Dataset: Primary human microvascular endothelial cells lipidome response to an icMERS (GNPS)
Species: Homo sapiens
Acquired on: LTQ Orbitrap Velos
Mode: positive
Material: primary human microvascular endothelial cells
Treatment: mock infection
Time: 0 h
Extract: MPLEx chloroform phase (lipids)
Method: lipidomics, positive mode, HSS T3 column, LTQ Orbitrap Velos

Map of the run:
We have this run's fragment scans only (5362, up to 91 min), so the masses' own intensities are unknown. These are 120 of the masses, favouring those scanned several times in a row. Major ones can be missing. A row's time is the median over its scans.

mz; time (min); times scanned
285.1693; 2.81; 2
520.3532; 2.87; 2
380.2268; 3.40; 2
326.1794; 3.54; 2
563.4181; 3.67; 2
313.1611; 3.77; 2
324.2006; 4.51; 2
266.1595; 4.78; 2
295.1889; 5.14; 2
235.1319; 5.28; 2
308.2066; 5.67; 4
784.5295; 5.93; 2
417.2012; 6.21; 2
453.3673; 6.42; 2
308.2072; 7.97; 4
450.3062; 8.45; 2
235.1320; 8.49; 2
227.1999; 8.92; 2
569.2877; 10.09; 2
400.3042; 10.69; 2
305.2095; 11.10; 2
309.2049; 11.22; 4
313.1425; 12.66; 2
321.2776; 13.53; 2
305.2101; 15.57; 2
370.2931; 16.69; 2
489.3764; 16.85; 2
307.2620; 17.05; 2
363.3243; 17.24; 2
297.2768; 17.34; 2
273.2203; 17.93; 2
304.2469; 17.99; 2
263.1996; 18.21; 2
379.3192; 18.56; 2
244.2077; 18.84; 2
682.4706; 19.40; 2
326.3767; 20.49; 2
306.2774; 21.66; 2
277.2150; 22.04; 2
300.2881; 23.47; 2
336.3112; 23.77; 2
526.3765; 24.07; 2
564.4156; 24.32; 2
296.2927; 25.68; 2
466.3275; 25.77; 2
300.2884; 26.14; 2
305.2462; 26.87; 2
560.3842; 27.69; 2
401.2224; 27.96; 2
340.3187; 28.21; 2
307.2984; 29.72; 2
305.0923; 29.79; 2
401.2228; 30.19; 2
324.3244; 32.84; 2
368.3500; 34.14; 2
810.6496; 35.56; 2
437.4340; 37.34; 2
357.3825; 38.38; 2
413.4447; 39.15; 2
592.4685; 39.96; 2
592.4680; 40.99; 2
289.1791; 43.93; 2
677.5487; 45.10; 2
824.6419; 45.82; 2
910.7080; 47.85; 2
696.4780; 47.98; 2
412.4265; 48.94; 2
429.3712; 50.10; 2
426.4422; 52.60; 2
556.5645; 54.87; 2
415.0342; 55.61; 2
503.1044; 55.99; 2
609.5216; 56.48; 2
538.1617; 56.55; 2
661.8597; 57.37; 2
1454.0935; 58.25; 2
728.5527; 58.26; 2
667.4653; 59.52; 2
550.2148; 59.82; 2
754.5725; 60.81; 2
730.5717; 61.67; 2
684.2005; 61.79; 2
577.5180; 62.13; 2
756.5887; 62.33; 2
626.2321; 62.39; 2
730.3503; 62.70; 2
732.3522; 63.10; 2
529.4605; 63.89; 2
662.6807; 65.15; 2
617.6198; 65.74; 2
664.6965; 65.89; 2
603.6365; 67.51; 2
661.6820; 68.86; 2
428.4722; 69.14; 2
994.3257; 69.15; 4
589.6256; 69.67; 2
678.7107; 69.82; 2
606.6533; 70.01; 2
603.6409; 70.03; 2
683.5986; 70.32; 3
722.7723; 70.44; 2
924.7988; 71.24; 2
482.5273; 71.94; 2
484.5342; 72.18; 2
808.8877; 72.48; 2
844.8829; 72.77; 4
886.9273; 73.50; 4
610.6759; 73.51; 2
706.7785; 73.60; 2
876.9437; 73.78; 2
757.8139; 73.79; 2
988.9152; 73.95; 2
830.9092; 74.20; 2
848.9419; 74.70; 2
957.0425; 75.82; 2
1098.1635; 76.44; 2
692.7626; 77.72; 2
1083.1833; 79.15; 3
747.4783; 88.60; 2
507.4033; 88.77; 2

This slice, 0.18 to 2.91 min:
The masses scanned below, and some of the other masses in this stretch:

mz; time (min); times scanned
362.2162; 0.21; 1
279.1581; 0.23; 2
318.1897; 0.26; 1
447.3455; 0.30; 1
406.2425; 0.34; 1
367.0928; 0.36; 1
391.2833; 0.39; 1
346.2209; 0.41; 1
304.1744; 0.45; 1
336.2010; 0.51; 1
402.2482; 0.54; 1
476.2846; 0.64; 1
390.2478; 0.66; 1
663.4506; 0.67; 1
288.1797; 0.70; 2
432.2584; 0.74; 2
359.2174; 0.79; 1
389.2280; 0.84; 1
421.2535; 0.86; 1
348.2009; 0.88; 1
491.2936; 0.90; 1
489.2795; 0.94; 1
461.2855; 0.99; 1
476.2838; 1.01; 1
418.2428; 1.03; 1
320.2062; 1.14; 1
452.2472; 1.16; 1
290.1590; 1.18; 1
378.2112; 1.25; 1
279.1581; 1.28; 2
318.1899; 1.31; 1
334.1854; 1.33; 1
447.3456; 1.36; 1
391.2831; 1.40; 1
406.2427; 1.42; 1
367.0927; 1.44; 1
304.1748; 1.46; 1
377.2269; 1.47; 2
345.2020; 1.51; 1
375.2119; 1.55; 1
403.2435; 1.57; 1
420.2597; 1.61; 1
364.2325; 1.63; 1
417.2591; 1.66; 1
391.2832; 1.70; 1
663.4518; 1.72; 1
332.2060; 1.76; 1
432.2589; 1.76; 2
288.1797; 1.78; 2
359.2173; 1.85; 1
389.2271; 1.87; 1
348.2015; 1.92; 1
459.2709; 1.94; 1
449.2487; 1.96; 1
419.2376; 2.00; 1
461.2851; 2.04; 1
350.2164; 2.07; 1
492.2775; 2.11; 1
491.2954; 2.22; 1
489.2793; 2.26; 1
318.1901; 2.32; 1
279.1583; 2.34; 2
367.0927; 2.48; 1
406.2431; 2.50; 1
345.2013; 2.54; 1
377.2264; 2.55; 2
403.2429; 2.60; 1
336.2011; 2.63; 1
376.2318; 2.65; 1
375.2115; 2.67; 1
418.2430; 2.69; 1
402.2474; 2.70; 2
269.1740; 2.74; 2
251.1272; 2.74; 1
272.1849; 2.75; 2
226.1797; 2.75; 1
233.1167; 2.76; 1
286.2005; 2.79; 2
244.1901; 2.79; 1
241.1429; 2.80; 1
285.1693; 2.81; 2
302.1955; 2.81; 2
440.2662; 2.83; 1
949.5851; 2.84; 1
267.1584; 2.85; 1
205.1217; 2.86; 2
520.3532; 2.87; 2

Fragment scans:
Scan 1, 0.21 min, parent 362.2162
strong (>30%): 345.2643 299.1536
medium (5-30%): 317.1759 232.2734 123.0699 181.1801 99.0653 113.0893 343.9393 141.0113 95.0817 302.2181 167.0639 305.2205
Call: Fragments with one fitting formula: 99.0653 C3H7N4+.

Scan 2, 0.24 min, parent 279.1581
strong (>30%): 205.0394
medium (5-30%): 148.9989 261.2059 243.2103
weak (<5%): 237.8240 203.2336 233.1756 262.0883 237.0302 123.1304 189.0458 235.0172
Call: Composition C16H23O4+; not identified further. This scan alone may not settle the call. Much of the strong signal is not assigned to this ion.

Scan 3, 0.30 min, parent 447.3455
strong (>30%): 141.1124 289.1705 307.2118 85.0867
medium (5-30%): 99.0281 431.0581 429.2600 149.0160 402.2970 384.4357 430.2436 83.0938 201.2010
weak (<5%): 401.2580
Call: Best ion formula, uncertain: C28H47O4+. This scan alone may not settle the call. Much of the strong signal is not assigned to this ion.

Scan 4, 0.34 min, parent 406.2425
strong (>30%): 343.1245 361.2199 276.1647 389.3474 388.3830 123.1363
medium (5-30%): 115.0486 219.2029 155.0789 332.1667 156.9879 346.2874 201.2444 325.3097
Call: Losses from the precursor: CH3NO to 361.2199.

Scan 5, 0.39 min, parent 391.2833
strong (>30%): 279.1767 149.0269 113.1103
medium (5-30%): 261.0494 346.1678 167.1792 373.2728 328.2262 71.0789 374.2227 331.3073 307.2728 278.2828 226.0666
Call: Best ion formula, uncertain: C24H39O4+. Much of the strong signal is not assigned to this ion.

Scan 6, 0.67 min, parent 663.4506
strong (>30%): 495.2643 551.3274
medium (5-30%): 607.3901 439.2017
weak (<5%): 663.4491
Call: [M+H]+, C42H63O4P, CC(C)(C)c1ccc(OP(=O)(Oc2ccc(C(C)(C)C)cc2C(C)(C)C)Oc2ccc(C(C)(C)C)cc2C(C)(C)C)c(C(C)(C)C)c1, Tris(2,4-di-tert-butylphenyl)phosphate [level 2].
Peak assignments: m/z 663.4491 C42H64O4P+ (precursor) | m/z 607.3901 C38H56O4P+ (loss of C4H8) | m/z 551.3274 C34H48O4P+ | m/z 495.2643 C30H40O4P+ | m/z 439.2017 C26H32O4P+

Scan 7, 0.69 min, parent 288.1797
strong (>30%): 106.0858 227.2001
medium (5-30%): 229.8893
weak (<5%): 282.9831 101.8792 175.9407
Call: Best ion formula, uncertain: C14H26NO5+.
Peak assignments: m/z 106.0858 C4H12NO2+

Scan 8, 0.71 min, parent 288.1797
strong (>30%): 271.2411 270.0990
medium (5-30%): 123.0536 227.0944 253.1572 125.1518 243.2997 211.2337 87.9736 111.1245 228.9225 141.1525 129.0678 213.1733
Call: Best ion formula, uncertain: C14H26NO5+. This scan alone may not settle the call. Much of the strong signal is not assigned to this ion.

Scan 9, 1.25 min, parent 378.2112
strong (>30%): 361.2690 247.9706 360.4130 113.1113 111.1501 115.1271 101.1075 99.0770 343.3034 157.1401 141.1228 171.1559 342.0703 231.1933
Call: Fragments with one fitting formula: 101.1075 C5H13N2+.

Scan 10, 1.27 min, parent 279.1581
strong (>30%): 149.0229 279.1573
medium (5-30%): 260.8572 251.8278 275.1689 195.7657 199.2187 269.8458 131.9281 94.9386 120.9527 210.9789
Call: Likely formula C16H22O4 ([M+H]+, ion C16H23O4+).
Peak assignments: m/z 279.1573 C16H23O4+ (precursor) | m/z 149.0229 C8H5O3+
Ranked candidates for C16H22O4 [M+H]+: Octyl hydrogen phthalate, CCCCCCCCOC(=O)c1ccccc1C(=O)O: 0.30 | Diisobutyl phthalate, CC(C)COC(=O)c1ccccc1C(=O)OCC(C)C: 0.04 | Dibutyl phthalate, CCCCOC(=O)c1ccccc1C(=O)OCCCC: 0.04 | something else: 0.62

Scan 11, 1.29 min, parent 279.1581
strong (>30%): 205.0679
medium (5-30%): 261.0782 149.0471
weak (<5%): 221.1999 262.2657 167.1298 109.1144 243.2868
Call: Composition C16H23O4+; not identified further. This scan alone may not settle the call. Much of the strong signal is not assigned to this ion.

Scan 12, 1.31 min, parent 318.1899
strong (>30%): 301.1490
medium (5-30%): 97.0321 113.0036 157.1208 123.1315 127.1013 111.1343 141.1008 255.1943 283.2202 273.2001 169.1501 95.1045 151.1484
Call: Best ion formula, uncertain: C15H28NO6+. This scan alone may not settle the call.

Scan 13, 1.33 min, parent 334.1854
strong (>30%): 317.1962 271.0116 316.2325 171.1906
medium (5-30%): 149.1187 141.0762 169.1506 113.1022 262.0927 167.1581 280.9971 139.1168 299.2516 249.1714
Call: Fragments with one fitting formula: 141.0762 C5H9N4O+.

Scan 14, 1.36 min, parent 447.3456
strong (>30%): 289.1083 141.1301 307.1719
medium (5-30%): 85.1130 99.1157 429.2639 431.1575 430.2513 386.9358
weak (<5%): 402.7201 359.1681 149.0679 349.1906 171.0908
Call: Best ion formula, uncertain: C28H47O4+. This scan alone may not settle the call. Much of the strong signal is not assigned to this ion.

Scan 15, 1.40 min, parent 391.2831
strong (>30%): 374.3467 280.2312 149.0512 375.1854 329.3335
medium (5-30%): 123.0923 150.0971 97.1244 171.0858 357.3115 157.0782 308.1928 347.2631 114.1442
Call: Best ion formula, uncertain: C24H39O4+. This scan alone may not settle the call. Much of the strong signal is not assigned to this ion.

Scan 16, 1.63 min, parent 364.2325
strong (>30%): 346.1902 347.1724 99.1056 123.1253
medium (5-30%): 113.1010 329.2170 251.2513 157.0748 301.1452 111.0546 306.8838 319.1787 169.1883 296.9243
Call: Fragments with one fitting formula: 157.0748 C10H9N2+, 111.0546 C5H7N2O+.

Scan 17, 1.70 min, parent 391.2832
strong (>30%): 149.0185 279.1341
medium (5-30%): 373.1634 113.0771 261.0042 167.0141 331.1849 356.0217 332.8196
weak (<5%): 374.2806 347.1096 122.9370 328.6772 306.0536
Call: Best ion formula, uncertain: C24H39O4+. Much of the strong signal is not assigned to this ion.

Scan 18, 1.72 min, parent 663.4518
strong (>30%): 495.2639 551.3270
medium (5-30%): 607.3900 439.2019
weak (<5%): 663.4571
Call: [M+H]+ of C42H63O4P; probably Tris(2,4-di-tert-butylphenyl)phosphate, CC(C)(C)c1ccc(OP(=O)(Oc2ccc(C(C)(C)C)cc2C(C)(C)C)Oc2ccc(C(C)(C)C)cc2C(C)(C)C)c(C(C)(C)C)c1 or a near isomer.
Peak assignments: m/z 663.4571 C42H64O4P+ (precursor) | m/z 607.3900 C38H56O4P+ (loss of C4H8) | m/z 551.3270 C34H48O4P+ | m/z 495.2639 C30H40O4P+ | m/z 439.2019 C26H32O4P+
Ranked candidates for C42H63O4P [M+H]+: Tris(2,4-di-tert-butylphenyl)phosphate, CC(C)(C)c1ccc(OP(=O)(Oc2ccc(C(C)(C)C)cc2C(C)(C)C)Oc2ccc(C(C)(C)C)cc2C(C)(C)C)c(C(C)(C)C)c1: 0.40 | tris(3,5-ditert-butylphenyl) phosphate, CC(C)(C)c1cc(OP(=O)(Oc2cc(C(C)(C)C)cc(C(C)(C)C)c2)Oc2cc(C(C)(C)C)cc(C(C)(C)C)c2)cc(C(C)(C)C)c1: 0.04 | something else: 0.56

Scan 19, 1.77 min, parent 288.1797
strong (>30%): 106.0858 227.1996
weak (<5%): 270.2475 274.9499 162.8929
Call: Composition C14H26NO5+; not identified further. This scan alone may not settle the call.
Peak assignments: m/z 106.0858 C4H12NO2+

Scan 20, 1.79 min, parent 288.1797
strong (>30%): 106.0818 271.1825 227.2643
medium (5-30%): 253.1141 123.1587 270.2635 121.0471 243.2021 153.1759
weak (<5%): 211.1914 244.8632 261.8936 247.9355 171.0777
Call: Composition C14H26NO5+; not identified further. This scan alone may not settle the call. Much of the strong signal is not assigned to this ion.

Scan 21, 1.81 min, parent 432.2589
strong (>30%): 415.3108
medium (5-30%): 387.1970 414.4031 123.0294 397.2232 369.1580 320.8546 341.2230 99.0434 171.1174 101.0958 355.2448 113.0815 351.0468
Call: Losses from the precursor: H2O + NH3 to 397.2232. Fragments with one fitting formula: 171.1174 C13H15+, 113.0815 C4H9N4+.

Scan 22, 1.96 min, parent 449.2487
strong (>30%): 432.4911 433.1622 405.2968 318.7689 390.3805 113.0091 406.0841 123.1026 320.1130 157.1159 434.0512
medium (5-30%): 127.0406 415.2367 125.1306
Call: Unknown.

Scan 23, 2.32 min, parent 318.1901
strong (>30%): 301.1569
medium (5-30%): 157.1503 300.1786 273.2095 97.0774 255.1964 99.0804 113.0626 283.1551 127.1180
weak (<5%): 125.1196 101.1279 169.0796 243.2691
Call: Losses from the precursor: H2O to 300.1786. Fragments with one fitting formula: 99.0804 C6H11O+.

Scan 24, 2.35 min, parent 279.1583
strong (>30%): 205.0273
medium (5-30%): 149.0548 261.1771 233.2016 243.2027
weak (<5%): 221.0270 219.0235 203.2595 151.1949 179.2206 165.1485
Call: Composition C16H23O4+; not identified further. This scan alone may not settle the call. Much of the strong signal is not assigned to this ion.

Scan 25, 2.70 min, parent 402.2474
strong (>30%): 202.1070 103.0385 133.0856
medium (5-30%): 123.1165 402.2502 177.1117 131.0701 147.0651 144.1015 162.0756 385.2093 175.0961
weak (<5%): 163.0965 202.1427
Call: Best ion formula, uncertain: C20H36NO7+.
Peak assignments: m/z 402.2502 C20H36NO7+ (precursor) | m/z 202.1070 C9H16NO4+ | m/z 177.1117 C8H17O4+ | m/z 175.0961 C8H15O4+ | m/z 162.0756 C6H12NO4+ | m/z 147.0651 C6H11O4+ | m/z 144.1015 C7H14NO2+ | m/z 133.0856 C6H13O3+ | m/z 131.0701 C6H11O3+ | m/z 123.1165 C9H15+ | m/z 103.0385 C4H7O3+

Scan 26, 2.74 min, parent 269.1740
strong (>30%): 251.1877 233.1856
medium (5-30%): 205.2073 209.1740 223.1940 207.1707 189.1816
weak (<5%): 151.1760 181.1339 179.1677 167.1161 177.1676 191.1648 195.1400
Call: Best ion formula, uncertain: C15H25O4+. This scan alone may not settle the call. Much of the strong signal is not assigned to this ion.

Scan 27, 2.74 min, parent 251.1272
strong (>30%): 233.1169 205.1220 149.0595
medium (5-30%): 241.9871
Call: Likely formula C14H18O4 ([M+H]+, ion C14H19O4+).
Peak assignments: m/z 233.1169 C14H17O3+ (loss of H2O) | m/z 205.1220 C13H17O2+ (loss of CH2O2) | m/z 149.0595 C9H9O2+
Ranked candidates for C14H18O4 [M+H]+: 5-(4-ethoxyphenyl)-3-methyl-5-oxopentanoic acid, CCOc1ccc(C(=O)CC(C)CC(=O)O)cc1: 0.22 | 6-(4-ethoxyphenyl)-6-oxohexanoic acid, CCOc1ccc(C(=O)CCCCC(=O)O)cc1: 0.17 | something else: 0.61

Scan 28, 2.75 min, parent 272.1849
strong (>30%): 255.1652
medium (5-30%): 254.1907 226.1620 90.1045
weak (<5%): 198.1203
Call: Composition C14H26NO4+; not identified further. This scan alone may not settle the call. Much of the strong signal is not assigned to this ion.

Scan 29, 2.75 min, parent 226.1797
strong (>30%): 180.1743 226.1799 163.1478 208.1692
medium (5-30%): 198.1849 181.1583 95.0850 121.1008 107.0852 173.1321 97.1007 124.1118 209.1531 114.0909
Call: Composition C13H24NO2+; not identified further.
Peak assignments: m/z 226.1799 C13H24NO2+ (precursor) | m/z 209.1531 C13H21O2+ (loss of NH3) | m/z 208.1692 C13H22NO+ (loss of H2O) | m/z 198.1849 C12H24NO+ (loss of CO) | m/z 181.1583 C12H21O+ (loss of CH3NO) | m/z 180.1743 C12H22N+ (loss of CH2O2) | m/z 173.1321 C13H17+ (loss of 2 H2O + NH3) | m/z 163.1478 C12H19+ (loss of CH5NO2) | m/z 124.1118 C8H14N+ | m/z 121.1008 C9H13+ | m/z 114.0909 C6H12NO+ | m/z 107.0852 C8H11+ | m/z 97.1007 C7H13+ | m/z 95.0850 C7H11+

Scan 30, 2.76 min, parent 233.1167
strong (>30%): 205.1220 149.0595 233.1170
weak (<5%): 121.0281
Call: Appears at about the same time as scan 27, and together they fit one molecule, C14H18O4, as [M+H]+ there and [M+H-H2O]+ here. Tentatively 5-(4-ethoxyphenyl)-3-methyl-5-oxopentanoic acid, CCOc1ccc(C(=O)CC(C)CC(=O)O)cc1 or a related isomer (C14H18O4, [M+H-H2O]+).
Peak assignments: m/z 233.1170 C14H17O3+ (precursor) | m/z 205.1220 C13H17O2+ (loss of CO) | m/z 149.0595 C9H9O2+ (loss of C5H8O)
Ranked candidates for C14H18O4 [M+H-H2O]+: 5-(4-ethoxyphenyl)-3-methyl-5-oxopentanoic acid, CCOc1ccc(C(=O)CC(C)CC(=O)O)cc1: 0.30 | something else: 0.70

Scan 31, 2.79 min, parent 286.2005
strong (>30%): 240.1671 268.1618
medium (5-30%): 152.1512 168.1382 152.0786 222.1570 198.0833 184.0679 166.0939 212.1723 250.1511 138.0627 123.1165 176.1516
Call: Best ion formula, uncertain: C15H28NO4+. This scan alone may not settle the call. Much of the strong signal is not assigned to this ion.

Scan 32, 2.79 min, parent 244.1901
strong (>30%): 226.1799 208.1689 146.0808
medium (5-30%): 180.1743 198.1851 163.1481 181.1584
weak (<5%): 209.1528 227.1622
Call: Likely formula C13H25NO3 ([M+H]+, ion C13H26NO3+).
Peak assignments: m/z 226.1799 C13H24NO2+ (loss of H2O) | m/z 208.1689 C13H22NO+ (loss of 2 H2O) | m/z 198.1851 C12H24NO+ (loss of CH2O2) | m/z 181.1584 C12H21O+ (loss of CH5NO2) | m/z 180.1743 C12H22N+ (loss of CH2O2 + H2O) | m/z 163.1481 C12H19+ | m/z 146.0808 C6H12NO3+ (loss of C7H14)

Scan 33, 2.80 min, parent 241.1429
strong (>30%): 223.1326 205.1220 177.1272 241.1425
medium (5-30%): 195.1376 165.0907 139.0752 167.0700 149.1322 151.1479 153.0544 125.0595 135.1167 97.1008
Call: Level 3: related to the [M+H]+ ion of Loliolide, CC1(C)CC(O)CC2(C)OC(=O)C=C12, with +C2H4O (+44.0262 Da). Likely C13H20O4, observed as [M+H]+. The link is tentative.
Peak assignments: m/z 241.1425 C13H21O4+ (precursor) | m/z 223.1326 C13H19O3+ (loss of H2O) | m/z 205.1220 C13H17O2+ (loss of 2 H2O) | m/z 195.1376 C12H19O2+ (loss of CH2O2) | m/z 177.1272 C12H17O+ (loss of CH2O2 + H2O) | m/z 167.0700 C9H11O3+ (loss of C4H10O) | m/z 165.0907 C10H13O2+ (loss of C3H8O2) | m/z 139.0752 C8H11O2+ | m/z 135.1167 C10H15+

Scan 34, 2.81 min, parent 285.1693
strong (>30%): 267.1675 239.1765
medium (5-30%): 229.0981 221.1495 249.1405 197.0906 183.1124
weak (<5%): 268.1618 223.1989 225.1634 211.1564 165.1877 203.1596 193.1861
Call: Composition C15H25O5+; not identified further. This scan alone may not settle the call. Much of the strong signal is not assigned to this ion.

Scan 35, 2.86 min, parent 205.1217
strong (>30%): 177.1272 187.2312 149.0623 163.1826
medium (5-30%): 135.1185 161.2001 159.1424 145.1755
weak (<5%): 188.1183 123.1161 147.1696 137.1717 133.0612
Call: Appears at about the same time as scan 33, and the two masses fit one molecule, C13H20O4, as [M+H]+ there and [M+H-2H2O]+ here. So this ion is probably C13H17O2+.

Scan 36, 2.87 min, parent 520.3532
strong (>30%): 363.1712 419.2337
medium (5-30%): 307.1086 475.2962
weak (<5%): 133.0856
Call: Likely formula C30H47O4P ([M+NH4]+, ion C30H51NO4P+).
Peak assignments: m/z 475.2962 C28H44O4P+ (loss of C2H7N) | m/z 419.2337 C24H36O4P+ | m/z 363.1712 C20H28O4P+ | m/z 307.1086 C16H20O4P+
Ranked candidates for C30H47O4P [M+NH4]+: bis(2,4-ditert-butylphenyl) ethyl phosphate, CCOP(=O)(Oc1ccc(C(C)(C)C)cc1C(C)(C)C)Oc1ccc(C(C)(C)C)cc1C(C)(C)C: 0.43 | something else: 0.57

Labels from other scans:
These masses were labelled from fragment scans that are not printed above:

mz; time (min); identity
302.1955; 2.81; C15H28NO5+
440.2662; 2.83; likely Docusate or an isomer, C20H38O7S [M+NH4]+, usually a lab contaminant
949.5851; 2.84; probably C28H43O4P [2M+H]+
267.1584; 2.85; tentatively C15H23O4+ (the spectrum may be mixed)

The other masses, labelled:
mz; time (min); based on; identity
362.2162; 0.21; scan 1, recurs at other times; not assigned (perhaps background, or a peak's tail)
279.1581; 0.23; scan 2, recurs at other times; probably C16H23O4+ (the spectrum may be mixed) (perhaps background, or a peak's tail)
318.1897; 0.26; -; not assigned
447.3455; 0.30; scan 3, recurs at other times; tentatively C28H47O4+ (the spectrum may be mixed) (perhaps background, or a peak's tail)
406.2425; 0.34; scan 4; not assigned
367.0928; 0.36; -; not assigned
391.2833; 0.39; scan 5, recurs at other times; tentatively C24H39O4+ (the spectrum may be mixed) (perhaps background, or a peak's tail)
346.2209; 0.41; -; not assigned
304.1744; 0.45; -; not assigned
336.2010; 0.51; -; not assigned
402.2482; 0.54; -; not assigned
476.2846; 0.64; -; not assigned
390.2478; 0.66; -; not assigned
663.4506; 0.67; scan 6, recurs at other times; putatively Tris(2,4-di-tert-butylphenyl)phosphate, C42H63O4P [M+H]+, usually a lab contaminant (perhaps background, or a peak's tail)
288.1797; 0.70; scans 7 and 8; tentatively C14H26NO5+
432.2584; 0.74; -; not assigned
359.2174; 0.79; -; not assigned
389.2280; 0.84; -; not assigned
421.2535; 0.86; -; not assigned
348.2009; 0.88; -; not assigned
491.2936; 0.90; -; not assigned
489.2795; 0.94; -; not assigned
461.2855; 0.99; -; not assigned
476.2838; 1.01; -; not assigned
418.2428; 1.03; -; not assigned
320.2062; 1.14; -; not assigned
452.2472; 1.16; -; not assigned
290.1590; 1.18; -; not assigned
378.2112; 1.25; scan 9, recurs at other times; not assigned (perhaps background, or a peak's tail)
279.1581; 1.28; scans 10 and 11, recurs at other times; probably C16H22O4 [M+H]+ (perhaps background, or a peak's tail)
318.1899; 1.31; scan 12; tentatively C15H28NO6+
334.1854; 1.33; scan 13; not assigned
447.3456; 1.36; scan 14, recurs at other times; tentatively C28H47O4+ (the spectrum may be mixed) (perhaps background, or a peak's tail)
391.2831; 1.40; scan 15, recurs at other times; tentatively C24H39O4+ (the spectrum may be mixed) (perhaps background, or a peak's tail)
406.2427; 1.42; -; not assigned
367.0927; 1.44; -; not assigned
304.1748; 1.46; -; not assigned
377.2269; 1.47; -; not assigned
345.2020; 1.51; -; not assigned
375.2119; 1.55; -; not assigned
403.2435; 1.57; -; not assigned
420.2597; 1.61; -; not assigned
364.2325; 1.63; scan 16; not assigned
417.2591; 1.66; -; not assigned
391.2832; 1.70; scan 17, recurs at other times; tentatively C24H39O4+ (the spectrum may be mixed) (perhaps background, or a peak's tail)
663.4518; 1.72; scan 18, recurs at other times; likely Tris(2,4-di-tert-butylphenyl)phosphate or an isomer, C42H63O4P [M+H]+, usually a lab contaminant (perhaps background, or a peak's tail)
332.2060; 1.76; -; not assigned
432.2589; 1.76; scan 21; not assigned
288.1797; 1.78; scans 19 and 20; probably C14H26NO5+
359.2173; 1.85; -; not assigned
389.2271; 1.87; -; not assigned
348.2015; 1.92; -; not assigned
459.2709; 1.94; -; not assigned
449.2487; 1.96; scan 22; not assigned
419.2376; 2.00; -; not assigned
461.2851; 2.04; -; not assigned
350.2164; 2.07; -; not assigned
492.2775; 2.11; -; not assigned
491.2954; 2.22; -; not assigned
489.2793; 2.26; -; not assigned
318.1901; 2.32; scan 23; not assigned
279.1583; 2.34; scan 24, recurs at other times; probably C16H23O4+ (the spectrum may be mixed) (perhaps background, or a peak's tail)
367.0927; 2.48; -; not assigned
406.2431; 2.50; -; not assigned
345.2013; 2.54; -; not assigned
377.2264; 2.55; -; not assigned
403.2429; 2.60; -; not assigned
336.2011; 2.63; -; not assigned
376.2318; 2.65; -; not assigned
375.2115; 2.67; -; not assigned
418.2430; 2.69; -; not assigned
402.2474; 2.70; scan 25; tentatively C20H36NO7+
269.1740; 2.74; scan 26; tentatively C15H25O4+ (the spectrum may be mixed)
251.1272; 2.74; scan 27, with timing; probably [M+H]+ of the molecule that gives 233.1167 (C14H18O4)
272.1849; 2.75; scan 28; probably C14H26NO4+ (the spectrum may be mixed)
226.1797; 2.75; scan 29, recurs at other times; C13H24NO2+ (perhaps background, or a peak's tail)
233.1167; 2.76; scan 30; tentatively 5-(4-ethoxyphenyl)-3-methyl-5-oxopentanoic acid or an isomer, C14H18O4 [M+H-H2O]+
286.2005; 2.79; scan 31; tentatively C15H28NO4+ (the spectrum may be mixed)
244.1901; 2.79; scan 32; probably C13H25NO3 [M+H]+
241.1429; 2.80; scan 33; probably C13H20O4 [M+H]+
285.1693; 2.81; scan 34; probably C15H25O5+ (the spectrum may be mixed)
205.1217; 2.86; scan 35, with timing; probably [M+H-2H2O]+ of the molecule that gives 241.1429 (C13H20O4)
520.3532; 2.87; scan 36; probably C30H47O4P [M+NH4]+

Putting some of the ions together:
- At 2.76 min, 2 masses probably come from one molecule, tentatively 5-(4-ethoxyphenyl)-3-methyl-5-oxopentanoic acid or an isomer (C14H18O4): 233.1167 [M+H-H2O]+ and 251.1272 [M+H]+.
- At 2.80 min, 2 masses probably come from one molecule, C13H20O4: 241.1429 [M+H]+ and 205.1217 [M+H-2H2O]+.